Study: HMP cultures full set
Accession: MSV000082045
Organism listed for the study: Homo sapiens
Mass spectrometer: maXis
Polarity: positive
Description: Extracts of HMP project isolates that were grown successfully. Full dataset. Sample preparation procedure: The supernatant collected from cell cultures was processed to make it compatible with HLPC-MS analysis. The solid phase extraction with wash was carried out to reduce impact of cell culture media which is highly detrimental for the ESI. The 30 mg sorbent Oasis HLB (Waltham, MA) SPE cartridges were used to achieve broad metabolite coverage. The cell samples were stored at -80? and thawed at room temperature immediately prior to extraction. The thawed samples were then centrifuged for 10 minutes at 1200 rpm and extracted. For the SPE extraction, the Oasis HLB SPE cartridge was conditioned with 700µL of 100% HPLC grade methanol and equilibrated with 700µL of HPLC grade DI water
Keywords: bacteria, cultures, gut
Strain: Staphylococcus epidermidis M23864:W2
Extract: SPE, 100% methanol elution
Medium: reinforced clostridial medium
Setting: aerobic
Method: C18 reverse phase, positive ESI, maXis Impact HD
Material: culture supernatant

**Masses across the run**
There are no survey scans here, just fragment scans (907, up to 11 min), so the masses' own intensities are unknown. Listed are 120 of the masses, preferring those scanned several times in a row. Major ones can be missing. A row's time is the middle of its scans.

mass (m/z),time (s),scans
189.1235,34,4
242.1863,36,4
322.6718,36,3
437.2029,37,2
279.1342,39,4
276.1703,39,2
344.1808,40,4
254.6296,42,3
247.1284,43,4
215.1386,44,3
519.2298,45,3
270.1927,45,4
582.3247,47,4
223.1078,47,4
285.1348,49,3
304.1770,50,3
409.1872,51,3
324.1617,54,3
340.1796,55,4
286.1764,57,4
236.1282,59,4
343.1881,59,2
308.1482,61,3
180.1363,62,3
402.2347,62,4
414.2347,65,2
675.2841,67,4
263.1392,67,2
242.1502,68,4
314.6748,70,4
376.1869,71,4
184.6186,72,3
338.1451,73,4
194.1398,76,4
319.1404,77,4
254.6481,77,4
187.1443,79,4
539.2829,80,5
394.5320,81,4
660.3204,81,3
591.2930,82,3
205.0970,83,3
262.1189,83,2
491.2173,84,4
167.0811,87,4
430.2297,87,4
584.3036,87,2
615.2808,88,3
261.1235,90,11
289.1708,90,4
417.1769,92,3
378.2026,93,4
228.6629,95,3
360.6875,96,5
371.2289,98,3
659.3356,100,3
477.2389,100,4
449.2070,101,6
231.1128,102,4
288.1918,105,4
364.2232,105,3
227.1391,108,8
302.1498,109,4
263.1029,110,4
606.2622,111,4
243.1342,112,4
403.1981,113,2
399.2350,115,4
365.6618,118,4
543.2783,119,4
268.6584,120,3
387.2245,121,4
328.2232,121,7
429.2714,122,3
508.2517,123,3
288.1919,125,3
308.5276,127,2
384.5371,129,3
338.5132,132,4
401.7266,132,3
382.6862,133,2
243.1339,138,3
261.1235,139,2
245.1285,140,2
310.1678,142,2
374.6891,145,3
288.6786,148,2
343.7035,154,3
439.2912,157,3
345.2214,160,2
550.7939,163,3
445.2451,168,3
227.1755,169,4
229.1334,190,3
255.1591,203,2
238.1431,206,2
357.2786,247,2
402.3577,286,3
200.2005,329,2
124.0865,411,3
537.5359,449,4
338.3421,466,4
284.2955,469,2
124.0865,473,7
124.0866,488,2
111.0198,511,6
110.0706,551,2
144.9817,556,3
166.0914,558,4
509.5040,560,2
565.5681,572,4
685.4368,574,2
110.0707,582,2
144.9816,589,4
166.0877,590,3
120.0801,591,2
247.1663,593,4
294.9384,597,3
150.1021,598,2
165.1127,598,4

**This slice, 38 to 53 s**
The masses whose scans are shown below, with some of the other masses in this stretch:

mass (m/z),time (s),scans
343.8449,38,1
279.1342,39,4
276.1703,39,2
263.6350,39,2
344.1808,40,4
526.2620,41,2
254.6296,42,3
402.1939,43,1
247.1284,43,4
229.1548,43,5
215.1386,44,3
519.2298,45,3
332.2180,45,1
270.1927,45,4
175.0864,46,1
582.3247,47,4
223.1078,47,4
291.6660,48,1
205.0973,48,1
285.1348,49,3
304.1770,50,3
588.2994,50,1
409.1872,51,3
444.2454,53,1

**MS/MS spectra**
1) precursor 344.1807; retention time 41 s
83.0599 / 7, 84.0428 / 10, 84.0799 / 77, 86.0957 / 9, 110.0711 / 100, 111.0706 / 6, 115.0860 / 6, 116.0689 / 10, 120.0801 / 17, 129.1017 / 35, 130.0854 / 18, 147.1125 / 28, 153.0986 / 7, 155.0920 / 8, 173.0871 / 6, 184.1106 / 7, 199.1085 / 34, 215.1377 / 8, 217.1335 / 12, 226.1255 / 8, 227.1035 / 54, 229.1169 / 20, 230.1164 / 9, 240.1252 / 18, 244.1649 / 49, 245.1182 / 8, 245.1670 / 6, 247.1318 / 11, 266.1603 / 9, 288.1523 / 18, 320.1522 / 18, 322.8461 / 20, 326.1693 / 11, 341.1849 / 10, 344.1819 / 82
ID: C15H26N3O6+; most likely C15H25N3O6 as [M+H]+. No structure assigned.
Peak formulas, by exact mass: 83.0599 = C4H7N2+; 84.0799 = C5H10N+; 86.0957 = C5H12N+; 110.0711 = C5H8N3+; 115.0860 = C5H11N2O+; 130.0854 = C6H12NO2+; 147.1125 = C6H15N2O2+; 184.1106 = C13H14N+; 199.1085 = C9H15N2O3+; 215.1377 = C10H19N2O3+; 217.1335 = C13H17N2O+; 227.1035 = C10H15N2O4+; 229.1169 = C10H17N2O4+; 230.1164 = C14H16NO2+; 244.1649 = C11H22N3O3+; 247.1318 = C13H17N3O2+•; 266.1603 = C11H24NO6+; 288.1523 = C12H22N3O5+; 326.1693 = C15H24N3O5+; 344.1819 = C15H26N3O6+ (precursor)

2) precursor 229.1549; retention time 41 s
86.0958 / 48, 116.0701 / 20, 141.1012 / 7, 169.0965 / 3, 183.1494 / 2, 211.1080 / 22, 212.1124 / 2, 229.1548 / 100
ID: C11H21N2O3+; most likely C11H20N2O3 as [M+H]+. No structure assigned.
Peak formulas, by exact mass: 86.0958 = C5H12N+; 116.0701 = C5H10NO2+; 141.1012 = C7H13N2O+; 169.0965 = C8H13N2O2+; 183.1494 = C10H19N2O+; 229.1548 = C11H21N2O3+ (precursor)

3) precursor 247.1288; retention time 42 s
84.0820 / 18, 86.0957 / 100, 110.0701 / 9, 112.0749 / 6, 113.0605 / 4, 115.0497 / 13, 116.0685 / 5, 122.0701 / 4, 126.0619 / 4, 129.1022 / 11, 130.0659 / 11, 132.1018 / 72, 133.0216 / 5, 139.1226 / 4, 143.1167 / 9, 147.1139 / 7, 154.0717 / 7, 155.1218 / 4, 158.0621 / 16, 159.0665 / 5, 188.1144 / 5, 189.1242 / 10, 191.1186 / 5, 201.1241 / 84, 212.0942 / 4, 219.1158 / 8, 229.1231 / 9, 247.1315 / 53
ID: Tentative: aspartylleucine (C10H18N2O5, [M+H]+), CC(C)CC(NC(=O)C(N)CC(=O)O)C(=O)O, or a close isomer.
Peak formulas, by exact mass: 86.0957 = C5H12N+; 115.0497 = C4H7N2O2+; 132.1018 = C6H14NO2+; 143.1167 = C7H15N2O+; 189.1242 = C8H17N2O3+; 201.1241 = C9H17N2O3+

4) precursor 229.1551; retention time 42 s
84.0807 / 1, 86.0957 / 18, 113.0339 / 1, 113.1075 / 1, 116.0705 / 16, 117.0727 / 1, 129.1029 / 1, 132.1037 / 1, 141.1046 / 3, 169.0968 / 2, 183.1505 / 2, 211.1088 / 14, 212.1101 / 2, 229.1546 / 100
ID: C11H21N2O3+; most likely C11H20N2O3 as [M+H]+. No structure assigned.
Peak formulas, by exact mass: 84.0807 = C5H10N+; 86.0957 = C5H12N+; 113.0339 = C4H5N2O2+; 113.1075 = C6H13N2+; 116.0705 = C5H10NO2+; 169.0968 = C8H13N2O2+; 229.1546 = C11H21N2O3+ (precursor)

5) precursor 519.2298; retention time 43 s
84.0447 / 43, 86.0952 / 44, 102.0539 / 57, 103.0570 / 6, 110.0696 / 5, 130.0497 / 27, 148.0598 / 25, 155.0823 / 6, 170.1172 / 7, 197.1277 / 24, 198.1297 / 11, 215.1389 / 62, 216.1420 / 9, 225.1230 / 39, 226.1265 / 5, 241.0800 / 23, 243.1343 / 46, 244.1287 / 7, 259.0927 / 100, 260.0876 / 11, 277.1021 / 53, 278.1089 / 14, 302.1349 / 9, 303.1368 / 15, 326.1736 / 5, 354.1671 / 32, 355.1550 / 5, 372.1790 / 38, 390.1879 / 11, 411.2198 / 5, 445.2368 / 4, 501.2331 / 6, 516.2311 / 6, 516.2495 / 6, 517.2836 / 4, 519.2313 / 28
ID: C21H35N4O11+; most likely C21H34N4O11 as [M+H]+. No structure assigned.
Chance of each structure for C21H34N4O11 [M+H]+: CC(C)CC(NC(=O)C(N)CCC(=O)O)C(=O)NC(CCC(=O)O)C(=O)NC(CCC(=O)O)C(=O)O (in silico) 15%; none of these 85%
Peak formulas, by exact mass: 84.0447 = C4H6NO+; 86.0952 = C5H12N+; 102.0539 = C4H8NO2+; 130.0497 = C5H8NO3+; 148.0598 = C5H10NO4+; 155.0823 = C7H11N2O2+; 170.1172 = C9H16NO2+; 197.1277 = C10H17N2O2+; 215.1389 = C10H19N2O3+; 225.1230 = C11H17N2O3+; 241.0800 = C10H13N2O5+; 243.1343 = C11H19N2O4+; 244.1287 = C10H18N3O4+; 259.0927 = C10H15N2O6+; 260.0876 = C9H14N3O6+; 277.1021 = C10H17N2O7+; 302.1349 = C12H20N3O6+; 303.1368 = C9H23N2O9+; 326.1736 = C20H24NO3+; 390.1879 = C16H28N3O8+; 519.2313 = C21H35N4O11+ (precursor)

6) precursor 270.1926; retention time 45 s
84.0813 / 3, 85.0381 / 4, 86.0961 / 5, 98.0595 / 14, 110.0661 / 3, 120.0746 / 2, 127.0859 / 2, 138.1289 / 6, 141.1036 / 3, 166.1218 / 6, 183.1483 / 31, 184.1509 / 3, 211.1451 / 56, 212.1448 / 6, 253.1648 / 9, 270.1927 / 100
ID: C12H24N5O2+; most likely C12H23N5O2 as [M+H]+. No structure assigned.
Chance of each structure for C12H23N5O2 [M+H]+: cyclo(L-Leu-Arg), CC(C)CC1NC(=O)C(CCCNC(=N)N)NC1=O 44%; CCC(C)C1NC(=O)C(CCCNC(=N)N)NC1=O (in silico) 7%; none of these 49%
Peak formulas, by exact mass: 84.0813 = C5H10N+; 86.0961 = C5H12N+; 98.0595 = C5H8NO+; 127.0859 = C6H11N2O+; 166.1218 = C10H16NO+; 183.1483 = C10H19N2O+; 211.1451 = C11H19N2O2+; 253.1648 = C12H21N4O2+; 270.1927 = C12H24N5O2+ (precursor)

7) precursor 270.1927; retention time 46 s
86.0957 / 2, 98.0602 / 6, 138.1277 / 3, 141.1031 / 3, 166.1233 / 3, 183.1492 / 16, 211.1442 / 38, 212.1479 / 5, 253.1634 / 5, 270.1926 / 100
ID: C12H24N5O2+; most likely C12H23N5O2 as [M+H]+. No structure assigned.
Chance of each structure for C12H23N5O2 [M+H]+: cyclo(L-Leu-Arg), CC(C)CC1NC(=O)C(CCCNC(=N)N)NC1=O 44%; CCC(C)C1NC(=O)C(CCCNC(=N)N)NC1=O (in silico) 7%; none of these 49%
Peak formulas, by exact mass: 86.0957 = C5H12N+; 98.0602 = C5H8NO+; 138.1277 = C9H16N+; 166.1233 = C10H16NO+; 183.1492 = C10H19N2O+; 211.1442 = C11H19N2O2+; 253.1634 = C12H21N4O2+; 270.1926 = C12H24N5O2+ (precursor)

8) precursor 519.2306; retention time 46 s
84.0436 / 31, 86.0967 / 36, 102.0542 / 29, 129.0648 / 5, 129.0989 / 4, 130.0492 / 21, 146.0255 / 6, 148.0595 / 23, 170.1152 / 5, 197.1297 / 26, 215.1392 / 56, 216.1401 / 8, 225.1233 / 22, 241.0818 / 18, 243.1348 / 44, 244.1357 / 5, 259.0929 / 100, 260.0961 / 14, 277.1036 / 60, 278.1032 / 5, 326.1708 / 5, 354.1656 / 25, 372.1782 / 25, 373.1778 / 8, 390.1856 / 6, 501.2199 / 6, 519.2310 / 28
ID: C21H35N4O11+; most likely C21H34N4O11 as [M+H]+. No structure assigned.
Chance of each structure for C21H34N4O11 [M+H]+: CC(C)CC(NC(=O)C(N)CCC(=O)O)C(=O)NC(CCC(=O)O)C(=O)NC(CCC(=O)O)C(=O)O (in silico) 15%; none of these 85%
Peak formulas, by exact mass: 84.0436 = C4H6NO+; 86.0967 = C5H12N+; 102.0542 = C4H8NO2+; 129.0648 = C5H9N2O2+; 130.0492 = C5H8NO3+; 148.0595 = C5H10NO4+; 215.1392 = C10H19N2O3+; 225.1233 = C11H17N2O3+; 241.0818 = C10H13N2O5+; 243.1348 = C11H19N2O4+; 259.0929 = C10H15N2O6+; 277.1036 = C10H17N2O7+; 278.1032 = C14H16NO5+; 326.1708 = C15H24N3O5+; 354.1656 = C16H24N3O6+; 373.1778 = C13H29N2O10+; 390.1856 = C16H28N3O8+; 501.2199 = C21H33N4O10+; 519.2310 = C21H35N4O11+ (precursor)

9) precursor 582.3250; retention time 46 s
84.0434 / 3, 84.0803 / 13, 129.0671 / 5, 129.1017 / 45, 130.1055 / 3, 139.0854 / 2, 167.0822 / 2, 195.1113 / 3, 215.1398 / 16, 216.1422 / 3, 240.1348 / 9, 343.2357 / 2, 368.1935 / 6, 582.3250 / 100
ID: C26H44N7O8+; most likely C26H43N7O8 as [M+H]+. No structure assigned.
Peak formulas, by exact mass: 84.0434 = C4H6NO+; 84.0803 = C5H10N+; 139.0854 = C7H11N2O+; 167.0822 = C8H11N2O2+; 195.1113 = C10H15N2O2+; 215.1398 = C10H19N2O3+; 343.2357 = C21H31N2O2+; 368.1935 = C16H26N5O5+; 582.3250 = C26H44N7O8+ (precursor)

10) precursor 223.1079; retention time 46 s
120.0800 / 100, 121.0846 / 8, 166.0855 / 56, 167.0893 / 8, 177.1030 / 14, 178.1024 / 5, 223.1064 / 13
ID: C11H14N2O3, seen as [M+H]+. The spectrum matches Glycyl-L-phenylalanine, OC(=O)C(Cc1ccccc1)NC(=O)CN (MSI level 2). Regioisomers cannot be ruled out by MS2.
Peak formulas, by exact mass: 166.0855 = C9H12NO2+ (*NC(Cc1ccccc1)C(=O)O); 177.1030 = C10H13N2O+; 223.1064 = C11H15N2O3+ (precursor)

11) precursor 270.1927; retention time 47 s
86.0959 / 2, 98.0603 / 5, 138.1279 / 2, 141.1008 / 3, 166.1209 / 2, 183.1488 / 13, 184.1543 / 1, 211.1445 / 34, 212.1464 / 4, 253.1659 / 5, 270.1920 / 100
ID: C12H24N5O2+; most likely C12H23N5O2 as [M+H]+. No structure assigned. Likely class: Carboxylic acids and derivatives.
Chance of each structure for C12H23N5O2 [M+H]+: cyclo(L-Leu-Arg), CC(C)CC1NC(=O)C(CCCNC(=N)N)NC1=O 44%; CCC(C)C1NC(=O)C(CCCNC(=N)N)NC1=O (in silico) 7%; none of these 49%
Peak formulas, by exact mass: 86.0959 = C5H12N+; 98.0603 = C5H8NO+; 138.1279 = C9H16N+; 183.1488 = C10H19N2O+; 211.1445 = C11H19N2O2+; 253.1659 = C12H21N4O2+; 270.1920 = C12H24N5O2+ (precursor)

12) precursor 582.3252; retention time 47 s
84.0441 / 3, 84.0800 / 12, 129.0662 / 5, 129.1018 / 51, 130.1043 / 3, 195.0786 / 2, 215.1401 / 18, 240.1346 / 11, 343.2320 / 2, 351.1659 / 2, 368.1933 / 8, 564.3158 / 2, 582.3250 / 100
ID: C26H44N7O8+; most likely C26H43N7O8 as [M+H]+. No structure assigned. Likely class: Polypeptides.
Peak formulas, by exact mass: 84.0441 = C4H6NO+; 84.0800 = C5H10N+; 129.0662 = C5H9N2O2+; 215.1401 = C10H19N2O3+; 240.1346 = C11H18N3O3+; 343.2320 = C16H31N4O4+; 351.1659 = C16H23N4O5+; 368.1933 = C16H26N5O5+; 564.3158 = C26H42N7O7+; 582.3250 = C26H44N7O8+ (precursor)

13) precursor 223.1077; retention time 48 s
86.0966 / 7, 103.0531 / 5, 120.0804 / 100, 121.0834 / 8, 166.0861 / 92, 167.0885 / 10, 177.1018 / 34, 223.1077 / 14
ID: Glycyl-L-phenylalanine, C11H14N2O3, [M+H]+, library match (level 2). SMILES NCC(=O)NC(Cc1ccccc1)C(=O)O.
Peak formulas, by exact mass: 103.0531 = C8H7+; 166.0861 = C9H12NO2+ (*NC(Cc1ccccc1)C(=O)O); 177.1018 = C10H13N2O+; 223.1077 = C11H15N2O3+ (precursor)

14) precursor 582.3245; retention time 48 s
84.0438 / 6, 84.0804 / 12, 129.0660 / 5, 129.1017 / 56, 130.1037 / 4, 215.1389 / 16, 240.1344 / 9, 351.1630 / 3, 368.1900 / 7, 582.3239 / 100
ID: C26H44N7O8+; most likely C26H43N7O8 as [M+H]+. No structure assigned.
Peak formulas, by exact mass: 84.0438 = C4H6NO+; 84.0804 = C5H10N+; 129.0660 = C5H9N2O2+; 215.1389 = C10H19N2O3+; 240.1344 = C11H18N3O3+; 582.3239 = C26H44N7O8+ (precursor)

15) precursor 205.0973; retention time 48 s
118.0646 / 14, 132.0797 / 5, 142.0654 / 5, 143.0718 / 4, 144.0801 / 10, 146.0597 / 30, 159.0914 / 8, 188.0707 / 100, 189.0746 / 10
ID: Neutral formula C11H12N2O2 ([M+H]+); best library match Tryptophan, SMILES NC(Cc1c[nH]c2ccccc12)C(=O)O. The isomer O=C(O)CNCc1c[nH]c2ccccc12 fits about as well.
Peak formulas, by exact mass: 118.0646 = C8H8N+; 132.0797 = C9H10N+; 142.0654 = C10H8N+; 144.0801 = C10H10N+; 146.0597 = C9H8NO+; 159.0914 = C10H11N2+; 188.0707 = C11H10NO2+

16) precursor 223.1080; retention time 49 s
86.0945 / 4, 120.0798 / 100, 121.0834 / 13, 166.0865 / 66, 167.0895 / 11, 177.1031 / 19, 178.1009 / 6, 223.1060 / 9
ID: [M+H]+ of Glycyl-L-phenylalanine (C11H14N2O3); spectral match. NCC(=O)NC(Cc1ccccc1)C(=O)O.
Peak formulas, by exact mass: 166.0865 = C9H12NO2+ (*NC(Cc1ccccc1)C(=O)O); 177.1031 = C10H13N2O+; 223.1060 = C11H15N2O3+ (precursor)

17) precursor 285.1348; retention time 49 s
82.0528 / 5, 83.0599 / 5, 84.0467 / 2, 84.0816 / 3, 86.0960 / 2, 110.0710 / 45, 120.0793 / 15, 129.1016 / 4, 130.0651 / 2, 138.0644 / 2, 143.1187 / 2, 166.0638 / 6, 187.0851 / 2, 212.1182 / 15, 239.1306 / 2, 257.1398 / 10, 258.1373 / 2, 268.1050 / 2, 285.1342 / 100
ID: Ion formula C15H17N4O2+; adduct and structure open.
Chance of each structure: CYCLO(-HIS-PHE), O=C1NC(Cc2cnc[nH]2)C(=O)NC1Cc1ccccc1 as [M+H]+ 49%; Phe-his, NC(Cc1ccccc1)C(=O)NC(Cc1cnc[nH]1)C(=O)O as [M+H-H2O]+ 14%; none of these 37%
Peak formulas, by exact mass: 83.0599 = C4H7N2+; 84.0816 = C5H10N+; 86.0960 = C5H12N+; 110.0710 = C5H8N3+; 130.0651 = C9H8N+; 166.0638 = C12H8N+; 187.0851 = C11H11N2O+; 212.1182 = C13H14N3+; 257.1398 = C14H17N4O+; 285.1342 = C15H17N4O2+ (precursor)

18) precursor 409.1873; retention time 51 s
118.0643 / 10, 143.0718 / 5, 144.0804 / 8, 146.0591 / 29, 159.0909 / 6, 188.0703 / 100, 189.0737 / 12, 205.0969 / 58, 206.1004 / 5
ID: Appears at about the same time as scan 15, and the two masses fit one molecule, C11H12N2O2, as [M+H]+ there and [2M+H]+ here. That would make the ion C22H25N4O4+.
Peak formulas, by exact mass: 118.0643 = C8H8N+; 144.0804 = C10H10N+; 146.0591 = C9H8NO+; 159.0909 = C10H11N2+; 188.0703 = C11H10NO2+; 205.0969 = C11H13N2O2+

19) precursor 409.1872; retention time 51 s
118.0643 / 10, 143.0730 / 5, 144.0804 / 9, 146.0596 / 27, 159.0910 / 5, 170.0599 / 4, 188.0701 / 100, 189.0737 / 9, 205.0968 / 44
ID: Elutes with scan 15, and together they fit one molecule, C11H12N2O2, as [M+H]+ there and [2M+H]+ here. That would make the ion C22H25N4O4+.
Peak formulas, by exact mass: 118.0643 = C8H8N+; 144.0804 = C10H10N+; 146.0596 = C9H8NO+; 159.0910 = C10H11N2+; 170.0599 = C11H8NO+; 188.0701 = C11H10NO2+; 205.0968 = C11H13N2O2+

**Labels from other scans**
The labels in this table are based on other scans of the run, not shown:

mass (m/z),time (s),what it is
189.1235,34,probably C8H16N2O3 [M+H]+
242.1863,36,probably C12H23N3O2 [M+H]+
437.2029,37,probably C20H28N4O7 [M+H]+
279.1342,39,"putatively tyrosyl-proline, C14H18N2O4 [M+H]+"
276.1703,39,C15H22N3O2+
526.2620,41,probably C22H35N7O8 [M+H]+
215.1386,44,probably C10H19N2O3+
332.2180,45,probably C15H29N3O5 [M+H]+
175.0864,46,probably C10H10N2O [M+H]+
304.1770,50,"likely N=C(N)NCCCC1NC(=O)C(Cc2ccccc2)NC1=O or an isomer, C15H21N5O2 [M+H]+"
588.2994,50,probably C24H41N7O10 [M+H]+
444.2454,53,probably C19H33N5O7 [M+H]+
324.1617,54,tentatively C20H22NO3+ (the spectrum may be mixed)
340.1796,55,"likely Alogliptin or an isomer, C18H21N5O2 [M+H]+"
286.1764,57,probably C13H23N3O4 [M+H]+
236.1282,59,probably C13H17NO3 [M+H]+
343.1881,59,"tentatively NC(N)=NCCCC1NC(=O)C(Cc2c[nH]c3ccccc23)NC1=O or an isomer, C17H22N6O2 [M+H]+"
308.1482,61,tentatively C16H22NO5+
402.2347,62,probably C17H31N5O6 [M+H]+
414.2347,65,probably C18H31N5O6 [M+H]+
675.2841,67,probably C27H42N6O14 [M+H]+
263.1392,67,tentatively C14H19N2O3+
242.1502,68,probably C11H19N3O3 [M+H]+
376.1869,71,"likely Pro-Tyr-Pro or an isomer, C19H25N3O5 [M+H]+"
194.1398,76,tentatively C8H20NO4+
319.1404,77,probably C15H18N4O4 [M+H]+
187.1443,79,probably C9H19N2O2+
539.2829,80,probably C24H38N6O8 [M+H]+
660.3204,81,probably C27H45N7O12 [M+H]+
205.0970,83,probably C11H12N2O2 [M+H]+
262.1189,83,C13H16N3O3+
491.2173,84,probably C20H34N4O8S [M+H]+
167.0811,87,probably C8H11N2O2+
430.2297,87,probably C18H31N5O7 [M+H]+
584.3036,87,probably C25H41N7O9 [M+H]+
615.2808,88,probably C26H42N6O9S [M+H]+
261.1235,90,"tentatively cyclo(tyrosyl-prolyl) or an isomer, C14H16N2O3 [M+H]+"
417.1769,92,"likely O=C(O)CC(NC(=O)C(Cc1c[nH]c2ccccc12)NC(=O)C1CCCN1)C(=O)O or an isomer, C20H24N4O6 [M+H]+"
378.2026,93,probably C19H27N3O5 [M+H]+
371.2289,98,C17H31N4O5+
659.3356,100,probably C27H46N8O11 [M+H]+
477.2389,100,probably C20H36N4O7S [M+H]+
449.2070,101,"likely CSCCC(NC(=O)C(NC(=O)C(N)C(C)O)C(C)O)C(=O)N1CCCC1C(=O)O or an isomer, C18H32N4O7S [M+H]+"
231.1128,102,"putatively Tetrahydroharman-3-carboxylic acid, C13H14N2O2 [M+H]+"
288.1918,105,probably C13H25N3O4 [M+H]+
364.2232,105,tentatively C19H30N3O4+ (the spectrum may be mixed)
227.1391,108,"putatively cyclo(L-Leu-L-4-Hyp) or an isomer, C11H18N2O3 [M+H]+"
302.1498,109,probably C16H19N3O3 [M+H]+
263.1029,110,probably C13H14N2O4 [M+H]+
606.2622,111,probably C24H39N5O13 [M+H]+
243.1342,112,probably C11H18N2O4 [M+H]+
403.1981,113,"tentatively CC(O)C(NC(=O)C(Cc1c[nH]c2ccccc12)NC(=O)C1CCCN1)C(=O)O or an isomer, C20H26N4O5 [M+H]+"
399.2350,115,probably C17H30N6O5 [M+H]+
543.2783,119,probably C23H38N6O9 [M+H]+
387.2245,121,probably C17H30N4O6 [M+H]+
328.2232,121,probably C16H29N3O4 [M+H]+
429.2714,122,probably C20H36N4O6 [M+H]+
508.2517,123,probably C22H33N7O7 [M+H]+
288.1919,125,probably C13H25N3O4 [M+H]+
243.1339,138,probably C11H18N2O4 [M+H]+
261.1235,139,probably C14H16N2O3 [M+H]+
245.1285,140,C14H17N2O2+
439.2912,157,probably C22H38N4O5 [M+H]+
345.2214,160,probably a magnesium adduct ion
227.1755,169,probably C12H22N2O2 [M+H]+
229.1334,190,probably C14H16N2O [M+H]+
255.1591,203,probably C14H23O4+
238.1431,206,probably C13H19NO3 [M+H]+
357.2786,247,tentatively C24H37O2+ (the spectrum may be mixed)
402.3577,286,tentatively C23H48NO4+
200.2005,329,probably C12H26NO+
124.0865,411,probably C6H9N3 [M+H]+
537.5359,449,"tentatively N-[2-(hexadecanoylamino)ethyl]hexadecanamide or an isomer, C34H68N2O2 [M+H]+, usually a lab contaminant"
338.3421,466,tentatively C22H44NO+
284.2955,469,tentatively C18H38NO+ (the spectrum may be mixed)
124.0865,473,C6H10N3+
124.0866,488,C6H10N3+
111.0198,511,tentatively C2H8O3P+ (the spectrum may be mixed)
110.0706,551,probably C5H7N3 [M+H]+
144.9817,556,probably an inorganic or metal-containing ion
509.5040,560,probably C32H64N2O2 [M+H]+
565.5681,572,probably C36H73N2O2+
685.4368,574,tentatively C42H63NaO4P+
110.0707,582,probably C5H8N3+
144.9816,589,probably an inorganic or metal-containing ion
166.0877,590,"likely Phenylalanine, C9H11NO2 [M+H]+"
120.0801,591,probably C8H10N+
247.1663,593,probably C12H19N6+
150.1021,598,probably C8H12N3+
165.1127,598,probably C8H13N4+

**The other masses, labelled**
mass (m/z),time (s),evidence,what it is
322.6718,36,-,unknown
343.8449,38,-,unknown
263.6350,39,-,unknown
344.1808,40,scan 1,probably C15H25N3O6 [M+H]+
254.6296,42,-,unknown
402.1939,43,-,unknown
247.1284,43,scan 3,"tentatively aspartylleucine or an isomer, C10H18N2O5 [M+H]+"
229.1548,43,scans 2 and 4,probably C11H20N2O3 [M+H]+
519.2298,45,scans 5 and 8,probably C21H34N4O11 [M+H]+
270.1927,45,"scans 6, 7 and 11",probably C12H23N5O2 [M+H]+
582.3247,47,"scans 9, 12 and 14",probably C26H43N7O8 [M+H]+
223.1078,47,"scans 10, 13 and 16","putatively Glycyl-L-phenylalanine, C11H14N2O3 [M+H]+"
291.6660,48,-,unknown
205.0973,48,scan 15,"putatively Tryptophan or an isomer, C11H12N2O2 [M+H]+"
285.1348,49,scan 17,C15H17N4O2+
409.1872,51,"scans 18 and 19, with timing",probably [2M+H]+ of the molecule that gives 205.0973 (putatively Tryptophan or an isomer)
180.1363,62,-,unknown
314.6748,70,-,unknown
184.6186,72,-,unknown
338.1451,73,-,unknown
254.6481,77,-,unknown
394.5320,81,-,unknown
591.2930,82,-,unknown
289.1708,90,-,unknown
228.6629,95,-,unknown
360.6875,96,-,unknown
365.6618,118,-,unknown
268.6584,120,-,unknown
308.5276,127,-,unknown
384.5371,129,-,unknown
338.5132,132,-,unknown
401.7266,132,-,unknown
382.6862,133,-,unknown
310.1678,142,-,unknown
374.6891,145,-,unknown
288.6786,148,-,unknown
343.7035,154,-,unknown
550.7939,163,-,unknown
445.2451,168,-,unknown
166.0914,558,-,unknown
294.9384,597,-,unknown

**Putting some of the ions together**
- At 48 s, 2 masses probably come from one molecule, putatively Tryptophan or an isomer (C11H12N2O2): 205.0973 [M+H]+ and 409.1872 [2M+H]+.